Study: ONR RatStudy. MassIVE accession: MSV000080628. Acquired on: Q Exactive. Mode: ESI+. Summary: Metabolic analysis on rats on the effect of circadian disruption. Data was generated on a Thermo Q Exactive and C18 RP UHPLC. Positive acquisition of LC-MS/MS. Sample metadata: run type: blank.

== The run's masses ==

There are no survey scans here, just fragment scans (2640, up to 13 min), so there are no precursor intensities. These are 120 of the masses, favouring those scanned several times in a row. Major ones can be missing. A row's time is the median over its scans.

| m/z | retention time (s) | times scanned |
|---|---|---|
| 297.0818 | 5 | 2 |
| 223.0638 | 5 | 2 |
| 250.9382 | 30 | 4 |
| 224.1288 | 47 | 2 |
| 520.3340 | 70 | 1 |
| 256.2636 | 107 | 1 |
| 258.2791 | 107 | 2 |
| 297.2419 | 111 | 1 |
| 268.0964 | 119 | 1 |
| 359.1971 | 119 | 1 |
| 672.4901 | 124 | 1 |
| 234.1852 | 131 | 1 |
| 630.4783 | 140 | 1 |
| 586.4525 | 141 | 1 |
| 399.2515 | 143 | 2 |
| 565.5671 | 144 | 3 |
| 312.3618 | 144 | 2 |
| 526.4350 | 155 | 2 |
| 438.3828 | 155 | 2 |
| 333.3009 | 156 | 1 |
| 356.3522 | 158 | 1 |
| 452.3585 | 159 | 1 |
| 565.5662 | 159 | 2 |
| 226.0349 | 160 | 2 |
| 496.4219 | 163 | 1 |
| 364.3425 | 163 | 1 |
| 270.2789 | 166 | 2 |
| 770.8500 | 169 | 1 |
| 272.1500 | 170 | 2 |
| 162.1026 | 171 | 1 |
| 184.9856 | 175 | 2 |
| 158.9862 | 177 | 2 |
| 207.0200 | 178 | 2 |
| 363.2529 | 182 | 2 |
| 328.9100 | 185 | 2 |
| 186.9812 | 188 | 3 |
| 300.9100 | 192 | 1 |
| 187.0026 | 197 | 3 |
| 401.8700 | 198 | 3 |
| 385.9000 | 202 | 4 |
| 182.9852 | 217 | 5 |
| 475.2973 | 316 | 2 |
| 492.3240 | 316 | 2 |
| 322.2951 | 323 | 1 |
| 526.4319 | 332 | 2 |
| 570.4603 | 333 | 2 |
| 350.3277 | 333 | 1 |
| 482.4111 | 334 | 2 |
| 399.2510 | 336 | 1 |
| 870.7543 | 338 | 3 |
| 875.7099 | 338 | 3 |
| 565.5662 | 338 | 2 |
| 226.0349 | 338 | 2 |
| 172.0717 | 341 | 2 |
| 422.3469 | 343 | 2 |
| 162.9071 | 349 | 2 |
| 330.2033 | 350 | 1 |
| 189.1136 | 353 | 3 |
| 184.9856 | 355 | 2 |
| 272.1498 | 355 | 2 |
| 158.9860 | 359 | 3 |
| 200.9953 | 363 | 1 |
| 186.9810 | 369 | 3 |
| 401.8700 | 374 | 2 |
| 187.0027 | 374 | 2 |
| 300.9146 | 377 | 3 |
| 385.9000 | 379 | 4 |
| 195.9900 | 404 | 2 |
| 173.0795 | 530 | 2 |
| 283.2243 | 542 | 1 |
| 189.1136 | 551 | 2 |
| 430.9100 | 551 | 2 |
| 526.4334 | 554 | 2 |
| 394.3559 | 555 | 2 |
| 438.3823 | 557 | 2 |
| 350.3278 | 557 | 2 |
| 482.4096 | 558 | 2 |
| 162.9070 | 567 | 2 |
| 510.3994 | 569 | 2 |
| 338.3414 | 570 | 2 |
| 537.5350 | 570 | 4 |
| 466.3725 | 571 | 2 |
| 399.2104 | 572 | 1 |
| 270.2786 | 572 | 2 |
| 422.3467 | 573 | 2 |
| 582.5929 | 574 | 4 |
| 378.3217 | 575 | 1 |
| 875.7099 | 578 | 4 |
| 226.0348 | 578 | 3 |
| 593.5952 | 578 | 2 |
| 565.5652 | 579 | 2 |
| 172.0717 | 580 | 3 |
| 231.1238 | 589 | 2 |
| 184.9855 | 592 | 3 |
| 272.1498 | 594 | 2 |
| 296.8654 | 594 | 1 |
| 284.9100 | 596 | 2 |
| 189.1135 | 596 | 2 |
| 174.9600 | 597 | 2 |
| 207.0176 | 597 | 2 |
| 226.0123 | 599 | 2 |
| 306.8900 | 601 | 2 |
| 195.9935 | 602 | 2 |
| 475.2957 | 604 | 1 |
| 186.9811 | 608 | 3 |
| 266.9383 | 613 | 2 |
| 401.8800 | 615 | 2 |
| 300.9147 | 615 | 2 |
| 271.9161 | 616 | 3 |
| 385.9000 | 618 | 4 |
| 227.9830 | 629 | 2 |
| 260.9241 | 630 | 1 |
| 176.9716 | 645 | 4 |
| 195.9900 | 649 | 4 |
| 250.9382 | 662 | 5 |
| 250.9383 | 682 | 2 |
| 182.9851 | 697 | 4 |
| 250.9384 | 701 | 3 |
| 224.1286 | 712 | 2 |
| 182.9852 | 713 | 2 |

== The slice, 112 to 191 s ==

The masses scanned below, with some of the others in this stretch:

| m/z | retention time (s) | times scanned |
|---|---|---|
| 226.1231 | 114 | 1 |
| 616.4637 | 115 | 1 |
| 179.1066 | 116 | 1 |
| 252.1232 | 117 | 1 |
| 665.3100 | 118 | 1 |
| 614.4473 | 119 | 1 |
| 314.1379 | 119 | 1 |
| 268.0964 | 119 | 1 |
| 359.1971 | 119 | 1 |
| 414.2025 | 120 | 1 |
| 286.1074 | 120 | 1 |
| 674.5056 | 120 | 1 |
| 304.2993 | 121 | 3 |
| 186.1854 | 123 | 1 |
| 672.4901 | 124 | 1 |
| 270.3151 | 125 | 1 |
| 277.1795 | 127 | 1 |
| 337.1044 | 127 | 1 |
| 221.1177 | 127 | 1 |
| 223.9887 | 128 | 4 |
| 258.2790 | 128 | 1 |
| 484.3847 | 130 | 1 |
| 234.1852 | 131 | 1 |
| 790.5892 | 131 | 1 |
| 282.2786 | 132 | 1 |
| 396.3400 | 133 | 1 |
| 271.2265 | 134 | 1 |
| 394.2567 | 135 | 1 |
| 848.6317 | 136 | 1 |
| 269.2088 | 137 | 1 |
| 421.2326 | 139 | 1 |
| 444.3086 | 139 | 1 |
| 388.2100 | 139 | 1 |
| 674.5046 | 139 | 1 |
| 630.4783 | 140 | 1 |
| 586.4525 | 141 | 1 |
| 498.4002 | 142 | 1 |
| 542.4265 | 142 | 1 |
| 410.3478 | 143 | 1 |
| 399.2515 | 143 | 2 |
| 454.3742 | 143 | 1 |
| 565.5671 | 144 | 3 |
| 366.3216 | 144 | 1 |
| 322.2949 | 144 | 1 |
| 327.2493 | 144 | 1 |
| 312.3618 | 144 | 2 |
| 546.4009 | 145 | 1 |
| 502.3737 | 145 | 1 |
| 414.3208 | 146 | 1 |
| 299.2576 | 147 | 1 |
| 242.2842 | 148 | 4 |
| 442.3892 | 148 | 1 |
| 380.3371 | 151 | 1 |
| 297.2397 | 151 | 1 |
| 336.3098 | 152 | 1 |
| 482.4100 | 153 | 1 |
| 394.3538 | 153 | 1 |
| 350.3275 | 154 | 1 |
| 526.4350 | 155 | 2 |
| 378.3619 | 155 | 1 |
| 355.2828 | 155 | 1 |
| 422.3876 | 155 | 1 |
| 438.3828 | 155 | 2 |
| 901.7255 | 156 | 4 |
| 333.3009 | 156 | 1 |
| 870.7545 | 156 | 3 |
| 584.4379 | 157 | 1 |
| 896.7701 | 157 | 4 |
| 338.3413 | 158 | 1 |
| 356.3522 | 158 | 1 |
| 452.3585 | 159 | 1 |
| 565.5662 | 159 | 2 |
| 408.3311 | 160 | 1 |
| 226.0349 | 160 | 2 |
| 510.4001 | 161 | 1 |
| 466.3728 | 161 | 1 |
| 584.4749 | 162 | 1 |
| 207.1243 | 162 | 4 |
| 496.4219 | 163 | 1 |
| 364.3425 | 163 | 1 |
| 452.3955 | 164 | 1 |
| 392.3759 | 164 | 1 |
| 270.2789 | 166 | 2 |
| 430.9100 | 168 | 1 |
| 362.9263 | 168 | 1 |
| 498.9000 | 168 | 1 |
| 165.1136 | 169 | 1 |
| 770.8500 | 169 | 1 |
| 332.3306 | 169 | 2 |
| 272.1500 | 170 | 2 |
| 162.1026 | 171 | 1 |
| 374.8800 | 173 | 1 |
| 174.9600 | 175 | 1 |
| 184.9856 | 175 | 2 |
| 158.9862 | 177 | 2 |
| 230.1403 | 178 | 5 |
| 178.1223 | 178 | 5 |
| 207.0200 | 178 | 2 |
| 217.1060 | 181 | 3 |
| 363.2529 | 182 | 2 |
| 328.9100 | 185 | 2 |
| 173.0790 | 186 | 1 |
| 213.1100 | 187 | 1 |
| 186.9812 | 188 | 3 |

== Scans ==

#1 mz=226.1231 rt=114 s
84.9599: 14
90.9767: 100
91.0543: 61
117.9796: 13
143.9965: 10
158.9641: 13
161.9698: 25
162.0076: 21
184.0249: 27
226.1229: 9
Tentative composition C15H16NO+. Much of the strong signal is not assigned to this ion.

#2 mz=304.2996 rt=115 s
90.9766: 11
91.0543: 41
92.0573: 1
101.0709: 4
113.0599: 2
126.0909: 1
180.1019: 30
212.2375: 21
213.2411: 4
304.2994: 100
[M]+ of C21H38N; a weak lead is Benzododecinium, CCCCCCCCCCCC[N+](C)(C)Cc1ccccc1 or something close to it. Likely class: Benzene and substituted derivatives.
Peaks:
- 91.0543 = C7H7+
- 212.2375 = C14H30N+ (loss of C7H8)
- 304.2994 = C21H38N+ precursor

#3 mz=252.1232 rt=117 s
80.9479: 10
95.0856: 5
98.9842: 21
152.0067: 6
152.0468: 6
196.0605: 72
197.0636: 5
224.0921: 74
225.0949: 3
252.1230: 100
Likely CCOC(=O)c1cc(C(=O)OCC)c(C)nc1C (C13H17NO4, [M+H]+). Likely class: Pyridines and derivatives.
Chance of each structure for C13H17NO4 [M+H]+:
- 70% CCOC(=O)c1cc(C(=O)OCC)c(C)nc1C
- 8% diethyl 2-ethylpyridine-3,5-dicarboxylate, CCOC(=O)c1cnc(CC)c(C(=O)OCC)c1
- 22% none of these
Peaks:
- 95.0856 = C7H11+ (loss of C6H7NO4)
- 196.0605 = C9H10NO4+ (loss of C4H8)
- 224.0921 = C11H14NO4+ (loss of C2H4)
- 252.1230 = C13H18NO4+ precursor

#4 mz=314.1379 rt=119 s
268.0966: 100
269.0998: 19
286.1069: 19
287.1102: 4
Likely Coumarin 314, CCOC(=O)c1cc2cc3c4c(c2oc1=O)CCCN4CCC3 (C18H19NO4, [M+H]+). Likely class: Coumarins and derivatives.
Chance of each structure for C18H19NO4 [M+H]+:
- 72% Coumarin 314, CCOC(=O)c1cc2cc3c4c(c2oc1=O)CCCN4CCC3
- 28% none of these
Peaks:
- 268.0966 = C16H14NO3+ (loss of C2H6O)
- 286.1069 = C16H16NO4+ (loss of C2H4)

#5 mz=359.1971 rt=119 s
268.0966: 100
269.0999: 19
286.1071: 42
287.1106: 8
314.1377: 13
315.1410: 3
Tentative composition C20H27N2O4+. Much of the strong signal is not assigned to this ion.

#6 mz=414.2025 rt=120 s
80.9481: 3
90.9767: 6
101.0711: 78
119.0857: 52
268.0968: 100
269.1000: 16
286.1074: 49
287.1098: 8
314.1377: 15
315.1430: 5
Formula candidates: C22H28N3O5+ 0.74. Top candidate: [M+H]+ of C22H27N3O5. If C22H28N3O5+: fragments: 314.1377 C18H20NO4+, 286.1074 C16H16NO4+, 268.0968 C16H14NO3+, 119.0857 C9H11+, 101.0711 C4H9N2O+.

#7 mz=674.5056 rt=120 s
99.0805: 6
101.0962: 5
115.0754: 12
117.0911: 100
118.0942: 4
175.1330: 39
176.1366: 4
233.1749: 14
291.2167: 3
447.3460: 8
Likely PPG (11), CC(O)COC(C)COC(C)COC(C)COC(C)COC(C)COC(C)COC(C)COC(C)COC(C)COC(C)CO or a close isomer (C33H68O12, [M+NH4]+). Likely class: Organooxygen compounds.
Chance of each structure for C33H68O12 [M+NH4]+:
- 36% PPG (11), CC(O)COC(C)COC(C)COC(C)COC(C)COC(C)COC(C)COC(C)COC(C)COC(C)COC(C)CO
- 64% none of these
Peaks:
- 99.0805 = C6H11O+
- 101.0962 = C6H13O+
- 115.0754 = C6H11O2+
- 117.0911 = C6H13O2+
- 175.1330 = C9H19O3+
- 233.1749 = C12H25O4+

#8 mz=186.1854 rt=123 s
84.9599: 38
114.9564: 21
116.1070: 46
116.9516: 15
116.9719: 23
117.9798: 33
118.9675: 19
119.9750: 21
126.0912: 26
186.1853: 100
Ion C11H24NO+, likely [M+H]+ of C11H23NO; structure open. Much of the strong signal is not assigned to this ion.

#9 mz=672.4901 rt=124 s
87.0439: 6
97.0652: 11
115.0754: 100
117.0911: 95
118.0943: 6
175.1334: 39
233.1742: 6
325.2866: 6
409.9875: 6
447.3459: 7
Ion C33H70NO12+, likely [M+NH4]+ of C33H66O12; structure open.
Chance of each structure for C33H66O12 [M+NH4]+:
- 13% CC(O)COC(C)COC(C)COC(C)COC(C)COC(C)COC(C)COC(C)COC(C)COC(C)COCC1CO1 (in silico)
- 87% none of these
Peaks:
- 87.0439 = C4H7O2+
- 97.0652 = C6H9O+
- 115.0754 = C6H11O2+
- 117.0911 = C6H13O2+
- 175.1334 = C9H19O3+
- 233.1742 = C12H25O4+

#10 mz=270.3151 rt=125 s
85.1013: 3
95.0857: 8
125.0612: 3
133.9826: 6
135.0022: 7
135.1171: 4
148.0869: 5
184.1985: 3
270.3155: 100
Composition C18H40N+; not identified further.

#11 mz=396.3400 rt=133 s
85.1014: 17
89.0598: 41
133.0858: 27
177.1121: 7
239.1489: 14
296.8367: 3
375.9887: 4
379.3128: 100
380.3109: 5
Losses from the precursor: NH3 to 379.3128.

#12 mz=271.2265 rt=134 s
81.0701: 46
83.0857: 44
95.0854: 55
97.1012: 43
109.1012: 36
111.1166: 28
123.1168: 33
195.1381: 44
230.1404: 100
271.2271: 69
Ion C16H31O3+, likely [M+H]+ of C16H30O3; structure open. A better scan would help confirm this.
Peaks:
- 81.0701 = C6H9+ (loss of C10H22O3)
- 83.0857 = C6H11+ (loss of C10H20O3)
- 95.0854 = C7H11+ (loss of C9H20O3)
- 97.1012 = C7H13+ (loss of C9H18O3)
- 109.1012 = C8H13+ (loss of C8H18O3)
- 111.1166 = C8H15+ (loss of C8H16O3)
- 123.1168 = C9H15+ (loss of C7H16O3)
- 271.2271 = C16H31O3+ precursor

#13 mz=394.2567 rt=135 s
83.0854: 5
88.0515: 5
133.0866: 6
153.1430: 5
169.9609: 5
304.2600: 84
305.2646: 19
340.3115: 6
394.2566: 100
No annotation.

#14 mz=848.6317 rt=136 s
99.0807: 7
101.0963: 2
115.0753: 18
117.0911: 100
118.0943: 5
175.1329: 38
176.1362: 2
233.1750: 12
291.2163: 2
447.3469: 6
[M+NH4]+ of C42H86O15; a weak lead is CC(O)COC(C)COC(C)COC(C)COC(C)COC(C)COC(C)COC(C)COC(C)COC(C)COC(C)COC(C)COC(C)COC(C)CO or something close to it. Likely class: Organooxygen compounds.
Chance of each structure for C42H86O15 [M+NH4]+:
- 46% CC(O)COC(C)COC(C)COC(C)COC(C)COC(C)COC(C)COC(C)COC(C)COC(C)COC(C)COC(C)COC(C)COC(C)CO
- 54% none of these
Peaks:
- 99.0807 = C6H11O+
- 115.0753 = C6H11O2+
- 117.0911 = C6H13O2+
- 175.1329 = C9H19O3+
- 233.1750 = C12H25O4+
- 447.3469 = C28H47O4+

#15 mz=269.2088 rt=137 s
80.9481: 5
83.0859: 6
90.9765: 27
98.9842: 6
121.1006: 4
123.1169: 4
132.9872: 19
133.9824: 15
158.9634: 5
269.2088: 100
Reads as inorganic or metal-containing ion.

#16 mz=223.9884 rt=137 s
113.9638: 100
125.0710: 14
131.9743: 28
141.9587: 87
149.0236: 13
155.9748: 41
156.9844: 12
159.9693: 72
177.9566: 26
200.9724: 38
Reads as inorganic or metal-containing ion.

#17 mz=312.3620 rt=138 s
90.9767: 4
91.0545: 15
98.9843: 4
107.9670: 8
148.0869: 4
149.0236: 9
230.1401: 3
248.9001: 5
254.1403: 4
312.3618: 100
Tentative composition C21H46N+. A better scan would help confirm this.

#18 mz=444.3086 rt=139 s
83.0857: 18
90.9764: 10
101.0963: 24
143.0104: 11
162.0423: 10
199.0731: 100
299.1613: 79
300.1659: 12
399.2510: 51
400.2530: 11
Ion C20H47NO7P+, likely [M+NH4]+ of C20H43O7P; structure open.
Chance of each structure for C20H43O7P [M+NH4]+:
- 10% CCCCCCOCCOP(=O)(OCCOCCCC)OCCOCCCC (in silico)
- 90% none of these
Peaks:
- 83.0857 = C6H11+
- 101.0963 = C6H13O+
- 143.0104 = C2H8O5P+
- 199.0731 = C6H16O5P+
- 299.1613 = C12H28O6P+ (loss of C8H19NO)
- 399.2510 = C18H40O7P+ (loss of C2H7N)

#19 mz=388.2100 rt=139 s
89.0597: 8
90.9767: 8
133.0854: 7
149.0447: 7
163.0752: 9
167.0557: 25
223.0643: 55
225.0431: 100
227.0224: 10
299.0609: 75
Reads as siloxane background ion.

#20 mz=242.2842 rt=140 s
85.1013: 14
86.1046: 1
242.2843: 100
Composition C16H36N+; not identified further. Likely class: Organonitrogen compounds.
Peaks:
- 85.1013 = C6H13+ (loss of C10H23N)
- 242.2843 = C16H36N+ precursor

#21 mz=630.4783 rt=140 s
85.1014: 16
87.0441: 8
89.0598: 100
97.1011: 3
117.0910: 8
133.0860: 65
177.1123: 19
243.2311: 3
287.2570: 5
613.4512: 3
[M+NH4]+ of C31H64O11; a weak lead is CCCCCCCCCCCOCCOCCOCCOCCOCCOCCOCCOCCOCCOCCO or something close to it.
Chance of each structure for C31H64O11 [M+NH4]+:
- 47% CCCCCCCCCCCOCCOCCOCCOCCOCCOCCOCCOCCOCCOCCO
- 53% none of these
Peaks:
- 85.1014 = C6H13+
- 87.0441 = C4H7O2+
- 89.0598 = C4H9O2+
- 117.0910 = C6H13O2+
- 133.0860 = C6H13O3+
- 177.1123 = C8H17O4+
- 287.2570 = C17H35O3+

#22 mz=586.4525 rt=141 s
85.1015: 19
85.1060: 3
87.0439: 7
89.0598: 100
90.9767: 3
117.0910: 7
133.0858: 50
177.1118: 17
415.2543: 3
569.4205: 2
[M+NH4]+ of C29H60O10; a weak lead is CCCCCCCCCCCOCCOCCOCCOCCOCCOCCOCCOCCOCCO or something close to it.
Chance of each structure for C29H60O10 [M+NH4]+:
- 41% CCCCCCCCCCCOCCOCCOCCOCCOCCOCCOCCOCCOCCO
- 59% none of these
Peaks:
- 85.1015 = C6H13+
- 87.0439 = C4H7O2+
- 89.0598 = C4H9O2+
- 117.0910 = C6H13O2+
- 133.0858 = C6H13O3+
- 177.1118 = C8H17O4+

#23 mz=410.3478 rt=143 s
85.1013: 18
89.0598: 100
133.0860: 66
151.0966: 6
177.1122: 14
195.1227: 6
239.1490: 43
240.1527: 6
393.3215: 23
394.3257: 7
[M+NH4]+ of C21H44O6; a weak lead is 2-[2-[2-[2-(2-undecoxyethoxy)ethoxy]ethoxy]ethoxy]ethanol, CCCCCCCCCCCOCCOCCOCCOCCOCCO or something close to it. Likely class: Organooxygen compounds.
Chance of each structure for C21H44O6 [M+NH4]+:
- 39% 2-[2-[2-[2-(2-undecoxyethoxy)ethoxy]ethoxy]ethoxy]ethanol, CCCCCCCCCCCOCCOCCOCCOCCOCCO
- 5% CC(C)CCCCCCCCOCCOCCOCCOCCOCCO
- 56% none of these
Peaks:
- 85.1013 = C6H13+
- 151.0966 = C6H15O4+
- 195.1227 = C8H19O5+
- 239.1490 = C10H23O6+ (loss of C11H25N)
- 393.3215 = C21H45O6+ (loss of NH3)

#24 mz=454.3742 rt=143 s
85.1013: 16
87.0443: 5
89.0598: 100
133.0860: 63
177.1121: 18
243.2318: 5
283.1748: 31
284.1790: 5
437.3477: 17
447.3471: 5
[M+NH4]+ of C23H48O7; a weak lead is CCCCCCCCCCCOCCOCCOCCOCCOCCOCCO or something close to it. Likely class: Organooxygen compounds.
Chance of each structure for C23H48O7 [M+NH4]+:
- 39% CCCCCCCCCCCOCCOCCOCCOCCOCCOCCO
- 61% none of these
Peaks:
- 85.1013 = C6H13+
- 87.0443 = C4H7O2+
- 89.0598 = C4H9O2+
- 133.0860 = C6H13O3+
- 177.1121 = C8H17O4+
- 243.2318 = C15H31O2+
- 283.1748 = C12H27O7+ (loss of C11H25N)
- 437.3477 = C23H49O7+ (loss of NH3)

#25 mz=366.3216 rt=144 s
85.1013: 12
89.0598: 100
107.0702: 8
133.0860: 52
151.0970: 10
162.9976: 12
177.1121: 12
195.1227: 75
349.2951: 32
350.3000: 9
[M+NH4]+ of C19H40O5; a weak lead is 2-[2-[2-(2-undecoxyethoxy)ethoxy]ethoxy]ethanol, CCCCCCCCCCCOCCOCCOCCOCCO or something close to it.
Chance of each structure for C19H40O5 [M+NH4]+:
- 31% 2-[2-[2-(2-undecoxyethoxy)ethoxy]ethoxy]ethanol, CCCCCCCCCCCOCCOCCOCCOCCO
- 69% none of these
Peaks:
- 85.1013 = C6H13+
- 107.0702 = C4H11O3+
- 151.0970 = C6H15O4+
- 195.1227 = C8H19O5+ (loss of C11H25N)
- 349.2951 = C19H41O5+ (loss of NH3)

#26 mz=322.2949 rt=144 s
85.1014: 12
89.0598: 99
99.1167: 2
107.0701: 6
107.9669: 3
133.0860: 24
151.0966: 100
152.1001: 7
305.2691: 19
[M+NH4]+ of C17H36O4; a weak lead is 2-[2-(2-undecoxyethoxy)ethoxy]ethanol, CCCCCCCCCCCOCCOCCOCCO or something close to it. Likely class: Organooxygen compounds.
Chance of each structure for C17H36O4 [M+NH4]+:
- 40% 2-[2-(2-undecoxyethoxy)ethoxy]ethanol, CCCCCCCCCCCOCCOCCOCCO
- 7% 2-[2-[2-(9-methyldecoxy)ethoxy]ethoxy]ethanol, CC(C)CCCCCCCCOCCOCCOCCO
- 53% none of these
Peaks:
- 85.1014 = C6H13+
- 107.0701 = C4H11O3+
- 151.0966 = C6H15O4+ (loss of C11H25N)
- 305.2691 = C17H37O4+ (loss of NH3)

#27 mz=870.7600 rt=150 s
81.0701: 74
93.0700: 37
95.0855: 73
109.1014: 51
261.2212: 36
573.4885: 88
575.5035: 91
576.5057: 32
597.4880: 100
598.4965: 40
Tentative composition C55H100NO6+.
Peaks:
- 81.0701 = C6H9+
- 93.0700 = C7H9+
- 95.0855 = C7H11+
- 109.1014 = C8H13+
- 261.2212 = C18H29O+
- 573.4885 = C37H65O4+
- 575.5035 = C37H67O4+
- 597.4880 = C39H65O4+
- 598.4965 = C39H66O4+•

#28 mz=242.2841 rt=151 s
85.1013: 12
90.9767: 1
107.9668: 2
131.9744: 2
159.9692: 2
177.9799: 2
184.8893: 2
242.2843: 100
Composition C16H36N+; not identified further. Likely class: Organonitrogen compounds.
Peaks:
- 85.1013 = C6H13+ (loss of C10H23N)
- 242.2843 = C16H36N+ precursor

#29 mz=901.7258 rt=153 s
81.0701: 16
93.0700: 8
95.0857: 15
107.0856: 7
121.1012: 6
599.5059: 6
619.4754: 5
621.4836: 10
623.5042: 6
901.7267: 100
Tentative composition C57H98NaO6+.
Peaks:
- 81.0701 = C6H9+
- 93.0700 = C7H9+
- 95.0857 = C7H11+
- 107.0856 = C8H11+
- 121.1012 = C9H13+
- 599.5059 = C39H67O4+
- 619.4754 = C41H63O4+
- 621.4836 = C39H66NaO4+
- 901.7267 = C57H98NaO6+ precursor

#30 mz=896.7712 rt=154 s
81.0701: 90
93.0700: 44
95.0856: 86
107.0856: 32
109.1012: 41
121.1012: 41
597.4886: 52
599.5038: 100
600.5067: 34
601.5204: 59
[M+NH4]+ of TG 54:6, C57H98O6 (rule-based lipid annotation).
Peaks:
- 81.0701 = C6H9+
- 93.0700 = C7H9+
- 95.0856 = C7H11+
- 107.0856 = C8H11+
- 109.1012 = C8H13+
- 121.1012 = C9H13+
- 597.4886 = C39H65O4+
- 599.5038 = C39H67O4+
- 601.5204 = C39H69O4+

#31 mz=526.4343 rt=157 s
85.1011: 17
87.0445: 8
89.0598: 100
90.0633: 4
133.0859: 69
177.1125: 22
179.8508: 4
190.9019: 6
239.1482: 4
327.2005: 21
Ion C27H60NO8+, likely [M+NH4]+ of C27H56O8; structure open. Likely class: Organooxygen compounds.
Chance of each structure for C27H56O8 [M+NH4]+:
- 19% CCCCCCCCCCCCCOCCOCCOCCOCCOCCOCCOCCO
- 10% CCCCCCCCCCCC(C)OCCOCCOCCOCCOCCOCCOCCO (in silico)
- 71% none of these
Peaks:
- 85.1011 = C6H13+
- 87.0445 = C4H7O2+
- 239.1482 = C10H23O6+
- 327.2005 = C14H31O8+ (loss of C13H29N)

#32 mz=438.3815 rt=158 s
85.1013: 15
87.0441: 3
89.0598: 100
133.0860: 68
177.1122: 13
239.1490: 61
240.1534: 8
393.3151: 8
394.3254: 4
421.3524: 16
Ion C23H52NO6+, likely [M+NH4]+ of C23H48O6; structure open. Likely class: Organooxygen compounds.
Peaks:
- 85.1013 = C6H13+
- 239.1490 = C10H23O6+ (loss of C13H29N)
- 421.3524 = C23H49O6+ (loss of NH3)

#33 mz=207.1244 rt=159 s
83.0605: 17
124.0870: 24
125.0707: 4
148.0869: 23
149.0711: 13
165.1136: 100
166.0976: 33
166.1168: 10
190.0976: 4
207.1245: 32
Composition C10H15N4O+; not identified further.
Peaks:
- 83.0605 = C4H7N2+ (loss of C6H8N2O)
- 124.0870 = C6H10N3+ (loss of C4H5NO)
- 125.0707 = C6H9N2O+ (loss of C4H6N2)
- 148.0869 = C8H10N3+ (loss of C2H5NO)
- 149.0711 = C8H9N2O+ (loss of C2H6N2)
- 165.1136 = C8H13N4+ (loss of C2H2O)
- 166.0976 = C8H12N3O+ (loss of C2H3N)
- 190.0976 = C10H12N3O+ (loss of NH3)
- 207.1245 = C10H15N4O+ precursor

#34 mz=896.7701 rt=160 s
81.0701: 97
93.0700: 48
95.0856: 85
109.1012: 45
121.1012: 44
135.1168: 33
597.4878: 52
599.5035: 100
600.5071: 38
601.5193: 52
Level 3: TG 54:6 | C57H98O6 | [M+NH4]+.
Peaks:
- 81.0701 = C6H9+
- 93.0700 = C7H9+
- 95.0856 = C7H11+
- 109.1012 = C8H13+
- 121.1012 = C9H13+
- 135.1168 = C10H15+
- 597.4878 = C39H65O4+
- 599.5035 = C39H67O4+
- 601.5193 = C39H69O4+

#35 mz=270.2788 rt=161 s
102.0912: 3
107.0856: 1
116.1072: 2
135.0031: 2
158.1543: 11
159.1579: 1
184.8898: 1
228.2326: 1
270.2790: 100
Ion C17H36NO+, likely [M+H]+ of C17H35NO; structure open.
Chance of each structure for C17H35NO [M+H]+:
- 14% N-octylnonanamide, CCCCCCCCNC(=O)CCCCCCCC
- 9% N-(2-ethylhexyl)-3,5,5-trimethylhexanamide, CCCCC(CC)CNC(=O)CC(C)CC(C)(C)C
- 6% 7-methyl-N-octyloctanamide, CCCCCCCCNC(=O)CCCCCC(C)C
- 71% none of these
Peaks:
- 102.0912 = C5H12NO+ (loss of C12H24)
- 107.0856 = C8H11+
- 116.1072 = C6H14NO+ (loss of C11H22)
- 158.1543 = C9H20NO+ (loss of C8H16)
- 228.2326 = C14H30NO+ (loss of C3H6)
- 270.2790 = C17H36NO+ precursor

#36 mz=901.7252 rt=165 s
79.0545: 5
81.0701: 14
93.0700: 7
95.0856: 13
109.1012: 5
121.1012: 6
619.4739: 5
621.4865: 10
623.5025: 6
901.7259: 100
Tentative composition C57H98NaO6+.
Peaks:
- 79.0545 = C6H7+
- 81.0701 = C6H9+
- 93.0700 = C7H9+
- 95.0856 = C7H11+
- 109.1012 = C8H13+
- 121.1012 = C9H13+
- 619.4739 = C41H63O4+
- 901.7259 = C57H98NaO6+ precursor

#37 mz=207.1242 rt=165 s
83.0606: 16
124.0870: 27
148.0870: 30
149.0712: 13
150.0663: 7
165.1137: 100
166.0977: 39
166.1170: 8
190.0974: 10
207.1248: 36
Composition C10H15N4O+; not identified further.
Peaks:
- 83.0606 = C4H7N2+ (loss of C6H8N2O)
- 124.0870 = C6H10N3+ (loss of C4H5NO)
- 148.0870 = C8H10N3+ (loss of C2H5NO)
- 149.0712 = C8H9N2O+ (loss of C2H6N2)
- 150.0663 = C7H8N3O+ (loss of C3H7N)
- 165.1137 = C8H13N4+ (loss of C2H2O)
- 166.0977 = C8H12N3O+ (loss of C2H3N)
- 190.0974 = C10H12N3O+ (loss of NH3)
- 207.1248 = C10H15N4O+ precursor

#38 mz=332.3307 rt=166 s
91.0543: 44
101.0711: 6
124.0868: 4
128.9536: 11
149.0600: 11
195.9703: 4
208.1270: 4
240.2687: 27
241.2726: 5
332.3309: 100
Composition C23H42N+; not identified further. Likely class: Benzene and substituted derivatives.
Peaks:
- 91.0543 = C7H7+
- 240.2687 = C16H34N+ (loss of C7H8)
- 332.3309 = C23H42N+ precursor

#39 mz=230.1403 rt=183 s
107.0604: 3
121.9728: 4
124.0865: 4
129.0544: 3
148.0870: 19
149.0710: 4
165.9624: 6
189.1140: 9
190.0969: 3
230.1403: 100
Composition C12H16N5+; not identified further. Likely class: Diazines.
Peaks:
- 107.0604 = C6H7N2+ (loss of C6H9N3)
- 124.0865 = C6H10N3+ (loss of C6H6N2)
- 148.0870 = C8H10N3+ (loss of C4H6N2)
- 189.1140 = C10H13N4+ (loss of C2H3N)
- 230.1403 = C12H16N5+ precursor

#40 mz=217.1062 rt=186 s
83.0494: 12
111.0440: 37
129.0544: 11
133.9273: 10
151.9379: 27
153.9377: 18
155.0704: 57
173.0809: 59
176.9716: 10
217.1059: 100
Composition C10H17O5+; not identified further.
Peaks:
- 83.0494 = C5H7O+ (loss of C5H10O4)
- 111.0440 = C6H7O2+ (loss of C4H10O3)
- 129.0544 = C6H9O3+ (loss of C4H8O2)
- 155.0704 = C8H11O3+ (loss of C2H6O2)
- 173.0809 = C8H13O4+ (loss of C2H4O)
- 217.1059 = C10H17O5+ precursor

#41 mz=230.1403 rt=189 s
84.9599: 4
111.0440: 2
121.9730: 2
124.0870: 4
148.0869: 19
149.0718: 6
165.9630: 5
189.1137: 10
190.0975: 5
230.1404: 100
Composition C12H16N5+; not identified further. Likely class: Diazines.
Peaks:
- 124.0870 = C6H10N3+ (loss of C6H6N2)
- 148.0869 = C8H10N3+ (loss of C4H6N2)
- 189.1137 = C10H13N4+ (loss of C2H3N)
- 230.1404 = C12H16N5+ precursor

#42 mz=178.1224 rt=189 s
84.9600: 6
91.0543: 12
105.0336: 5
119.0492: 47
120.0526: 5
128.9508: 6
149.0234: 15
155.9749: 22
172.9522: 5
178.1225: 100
Composition C11H16NO+; not identified further.
Peaks:
- 91.0543 = C7H7+ (loss of C4H9NO)
- 105.0336 = C7H5O+ (loss of C4H11N)
- 119.0492 = C8H7O+ (loss of C3H9N)
- 178.1225 = C11H16NO+ precursor

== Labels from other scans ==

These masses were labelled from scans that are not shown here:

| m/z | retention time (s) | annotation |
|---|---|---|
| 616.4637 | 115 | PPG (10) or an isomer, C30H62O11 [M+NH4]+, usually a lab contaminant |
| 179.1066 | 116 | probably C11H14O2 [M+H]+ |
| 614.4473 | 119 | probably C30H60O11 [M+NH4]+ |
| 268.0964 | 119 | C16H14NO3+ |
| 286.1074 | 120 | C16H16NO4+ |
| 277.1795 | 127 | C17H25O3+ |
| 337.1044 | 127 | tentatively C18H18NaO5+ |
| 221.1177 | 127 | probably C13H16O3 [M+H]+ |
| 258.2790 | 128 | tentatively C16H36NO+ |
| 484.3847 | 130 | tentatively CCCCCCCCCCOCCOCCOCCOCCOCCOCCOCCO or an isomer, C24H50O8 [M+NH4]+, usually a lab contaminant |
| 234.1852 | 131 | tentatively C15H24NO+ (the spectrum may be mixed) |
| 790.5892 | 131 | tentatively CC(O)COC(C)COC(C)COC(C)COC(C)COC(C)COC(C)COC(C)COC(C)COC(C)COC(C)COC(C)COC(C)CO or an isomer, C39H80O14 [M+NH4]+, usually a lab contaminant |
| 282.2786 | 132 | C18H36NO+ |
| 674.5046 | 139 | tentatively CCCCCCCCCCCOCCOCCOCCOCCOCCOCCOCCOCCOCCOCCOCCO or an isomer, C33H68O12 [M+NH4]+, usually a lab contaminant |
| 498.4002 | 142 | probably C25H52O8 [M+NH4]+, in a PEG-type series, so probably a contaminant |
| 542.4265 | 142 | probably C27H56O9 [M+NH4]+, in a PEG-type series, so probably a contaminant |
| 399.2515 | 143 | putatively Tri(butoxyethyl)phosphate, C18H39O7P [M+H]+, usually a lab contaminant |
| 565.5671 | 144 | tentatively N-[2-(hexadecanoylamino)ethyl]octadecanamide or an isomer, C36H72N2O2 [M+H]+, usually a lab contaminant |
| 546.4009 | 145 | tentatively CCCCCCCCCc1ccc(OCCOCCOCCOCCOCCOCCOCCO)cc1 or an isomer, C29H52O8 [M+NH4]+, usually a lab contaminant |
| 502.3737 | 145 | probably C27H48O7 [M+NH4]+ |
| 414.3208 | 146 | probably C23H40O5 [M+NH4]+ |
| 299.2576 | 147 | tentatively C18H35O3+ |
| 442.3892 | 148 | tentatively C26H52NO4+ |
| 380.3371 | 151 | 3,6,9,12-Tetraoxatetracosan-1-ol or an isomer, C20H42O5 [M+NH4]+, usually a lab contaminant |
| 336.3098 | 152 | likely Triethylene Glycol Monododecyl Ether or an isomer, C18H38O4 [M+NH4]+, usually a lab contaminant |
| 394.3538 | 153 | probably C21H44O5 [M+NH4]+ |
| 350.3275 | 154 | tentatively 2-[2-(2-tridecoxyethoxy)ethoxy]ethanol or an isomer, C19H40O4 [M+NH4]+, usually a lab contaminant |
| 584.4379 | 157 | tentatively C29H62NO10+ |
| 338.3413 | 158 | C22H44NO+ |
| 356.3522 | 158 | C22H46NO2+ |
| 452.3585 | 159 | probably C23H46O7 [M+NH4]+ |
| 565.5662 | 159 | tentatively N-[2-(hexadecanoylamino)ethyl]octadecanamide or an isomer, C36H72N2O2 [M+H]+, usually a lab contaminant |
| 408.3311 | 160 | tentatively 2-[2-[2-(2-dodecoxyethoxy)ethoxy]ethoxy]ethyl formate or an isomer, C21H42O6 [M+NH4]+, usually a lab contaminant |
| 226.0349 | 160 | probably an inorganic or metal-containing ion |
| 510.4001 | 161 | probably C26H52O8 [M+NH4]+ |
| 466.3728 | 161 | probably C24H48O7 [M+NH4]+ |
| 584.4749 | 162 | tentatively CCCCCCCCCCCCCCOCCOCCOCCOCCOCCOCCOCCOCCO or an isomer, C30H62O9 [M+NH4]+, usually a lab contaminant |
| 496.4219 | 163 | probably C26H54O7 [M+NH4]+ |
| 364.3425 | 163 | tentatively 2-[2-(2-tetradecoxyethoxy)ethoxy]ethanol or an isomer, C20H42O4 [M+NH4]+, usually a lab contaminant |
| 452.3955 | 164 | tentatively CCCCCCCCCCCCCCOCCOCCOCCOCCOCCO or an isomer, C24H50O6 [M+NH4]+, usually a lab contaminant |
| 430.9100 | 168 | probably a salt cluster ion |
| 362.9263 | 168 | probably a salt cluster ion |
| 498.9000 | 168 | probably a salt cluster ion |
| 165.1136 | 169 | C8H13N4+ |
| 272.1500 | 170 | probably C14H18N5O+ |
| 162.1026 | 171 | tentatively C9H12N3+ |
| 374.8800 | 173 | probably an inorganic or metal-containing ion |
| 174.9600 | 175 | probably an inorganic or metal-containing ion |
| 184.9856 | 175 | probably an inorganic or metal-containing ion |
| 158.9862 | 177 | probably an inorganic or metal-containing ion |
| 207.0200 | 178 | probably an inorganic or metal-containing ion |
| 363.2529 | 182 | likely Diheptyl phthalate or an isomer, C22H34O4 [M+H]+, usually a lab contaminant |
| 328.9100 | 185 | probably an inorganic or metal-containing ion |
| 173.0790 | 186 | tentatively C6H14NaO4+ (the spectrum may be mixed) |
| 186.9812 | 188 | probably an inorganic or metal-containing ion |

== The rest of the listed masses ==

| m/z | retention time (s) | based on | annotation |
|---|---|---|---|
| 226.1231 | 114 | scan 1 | tentatively C15H16NO+ (the spectrum may be mixed) |
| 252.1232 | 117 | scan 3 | likely CCOC(=O)c1cc(C(=O)OCC)c(C)nc1C, C13H17NO4 [M+H]+ |
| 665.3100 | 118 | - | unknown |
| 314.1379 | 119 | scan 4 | likely Coumarin 314, C18H19NO4 [M+H]+, usually a lab contaminant |
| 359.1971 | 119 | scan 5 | tentatively C20H27N2O4+ (the spectrum may be mixed) |
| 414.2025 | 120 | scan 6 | unknown |
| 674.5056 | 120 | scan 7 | likely PPG (11) or an isomer, C33H68O12 [M+NH4]+, usually a lab contaminant |
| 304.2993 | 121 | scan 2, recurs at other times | tentatively Benzododecinium or an isomer, C21H38N [M]+, usually a lab contaminant (perhaps background, or a peak's tail) |
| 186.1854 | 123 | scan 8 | probably C11H23NO [M+H]+ (the spectrum may be mixed) |
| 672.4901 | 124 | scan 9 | probably C33H66O12 [M+NH4]+ |
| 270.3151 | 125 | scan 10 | probably C18H40N+ |
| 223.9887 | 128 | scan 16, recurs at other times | probably an inorganic or metal-containing ion (perhaps background, or a peak's tail) |
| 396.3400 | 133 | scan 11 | unknown |
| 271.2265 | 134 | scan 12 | probably C16H30O3 [M+H]+ |
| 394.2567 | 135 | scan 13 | unknown |
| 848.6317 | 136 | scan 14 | tentatively CC(O)COC(C)COC(C)COC(C)COC(C)COC(C)COC(C)COC(C)COC(C)COC(C)COC(C)COC(C)COC(C)COC(C)CO or an isomer, C42H86O15 [M+NH4]+, usually a lab contaminant |
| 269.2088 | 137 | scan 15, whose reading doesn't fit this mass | unknown |
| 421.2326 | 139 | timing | probably [M+Na]+ of the molecule that gives 399.2515 (putatively Tri(butoxyethyl)phosphate), usually a lab contaminant |
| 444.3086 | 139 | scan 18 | probably C20H43O7P [M+NH4]+ |
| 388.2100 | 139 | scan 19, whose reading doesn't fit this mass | unknown |
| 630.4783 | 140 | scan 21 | tentatively CCCCCCCCCCCOCCOCCOCCOCCOCCOCCOCCOCCOCCOCCO or an isomer, C31H64O11 [M+NH4]+, usually a lab contaminant |
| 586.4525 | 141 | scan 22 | tentatively CCCCCCCCCCCOCCOCCOCCOCCOCCOCCOCCOCCOCCO or an isomer, C29H60O10 [M+NH4]+, usually a lab contaminant |
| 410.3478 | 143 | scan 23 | tentatively 2-[2-[2-[2-(2-undecoxyethoxy)ethoxy]ethoxy]ethoxy]ethanol or an isomer, C21H44O6 [M+NH4]+, usually a lab contaminant |
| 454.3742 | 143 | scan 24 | tentatively CCCCCCCCCCCOCCOCCOCCOCCOCCOCCO or an isomer, C23H48O7 [M+NH4]+, usually a lab contaminant |
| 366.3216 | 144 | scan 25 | tentatively 2-[2-[2-(2-undecoxyethoxy)ethoxy]ethoxy]ethanol or an isomer, C19H40O5 [M+NH4]+, usually a lab contaminant |
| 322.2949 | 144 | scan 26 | tentatively 2-[2-(2-undecoxyethoxy)ethoxy]ethanol or an isomer, C17H36O4 [M+NH4]+, usually a lab contaminant |
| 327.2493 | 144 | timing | probably [M+Na]+ of the molecule that gives 322.2949 (tentatively 2-[2-(2-undecoxyethoxy)ethoxy]ethanol or an isomer), usually a lab contaminant |
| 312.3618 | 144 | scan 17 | tentatively C21H46N+ |
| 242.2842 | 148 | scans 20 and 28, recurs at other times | C16H36N+ (perhaps background, or a peak's tail) |
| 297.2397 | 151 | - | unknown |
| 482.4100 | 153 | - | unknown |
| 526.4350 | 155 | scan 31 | probably C27H56O8 [M+NH4]+ |
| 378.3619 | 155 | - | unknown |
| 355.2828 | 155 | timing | probably [M+Na]+ of the molecule that gives 350.3275 (tentatively 2-[2-(2-tridecoxyethoxy)ethoxy]ethanol or an isomer), usually a lab contaminant |
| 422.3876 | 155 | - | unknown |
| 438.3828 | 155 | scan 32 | probably C23H48O6 [M+NH4]+ |
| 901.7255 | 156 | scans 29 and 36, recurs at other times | tentatively C57H98NaO6+ (perhaps background, or a peak's tail) |
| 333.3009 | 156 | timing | probably [M+H]+ of the molecule that gives 350.3275 (tentatively 2-[2-(2-tridecoxyethoxy)ethoxy]ethanol or an isomer), usually a lab contaminant |
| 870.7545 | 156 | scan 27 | tentatively C55H100NO6+ |
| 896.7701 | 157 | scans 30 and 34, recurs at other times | TG 54:6, C57H98O6 [M+NH4]+ (perhaps background, or a peak's tail) |
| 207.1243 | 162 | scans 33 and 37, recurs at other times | C10H15N4O+ (perhaps background, or a peak's tail) |
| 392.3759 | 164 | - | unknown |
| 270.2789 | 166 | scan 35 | probably C17H35NO [M+H]+ |
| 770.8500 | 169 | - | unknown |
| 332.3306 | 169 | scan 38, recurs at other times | C23H42N+ (perhaps background, or a peak's tail) |
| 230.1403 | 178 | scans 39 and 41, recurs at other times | C12H16N5+ (perhaps background, or a peak's tail) |
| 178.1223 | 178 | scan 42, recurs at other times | C11H16NO+ (perhaps background, or a peak's tail) |
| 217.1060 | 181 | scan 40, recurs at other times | C10H17O5+ (perhaps background, or a peak's tail) |
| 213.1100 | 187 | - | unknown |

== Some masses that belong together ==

- At 143 s, 2 masses probably come from one molecule, putatively Tri(butoxyethyl)phosphate (C18H39O7P), usually a lab contaminant: 399.2515 [M+H]+ and 421.2326 [M+Na]+.
- At 144 s, 2 masses probably come from one molecule, tentatively 2-[2-(2-undecoxyethoxy)ethoxy]ethanol or an isomer (C17H36O4), usually a lab contaminant: 322.2949 [M+NH4]+ and 327.2493 [M+Na]+.
- At 154 s, 3 masses probably come from one molecule, tentatively 2-[2-(2-tridecoxyethoxy)ethoxy]ethanol or an isomer (C19H40O4), usually a lab contaminant: 350.3275 [M+NH4]+, 333.3009 [M+H]+ and 355.2828 [M+Na]+.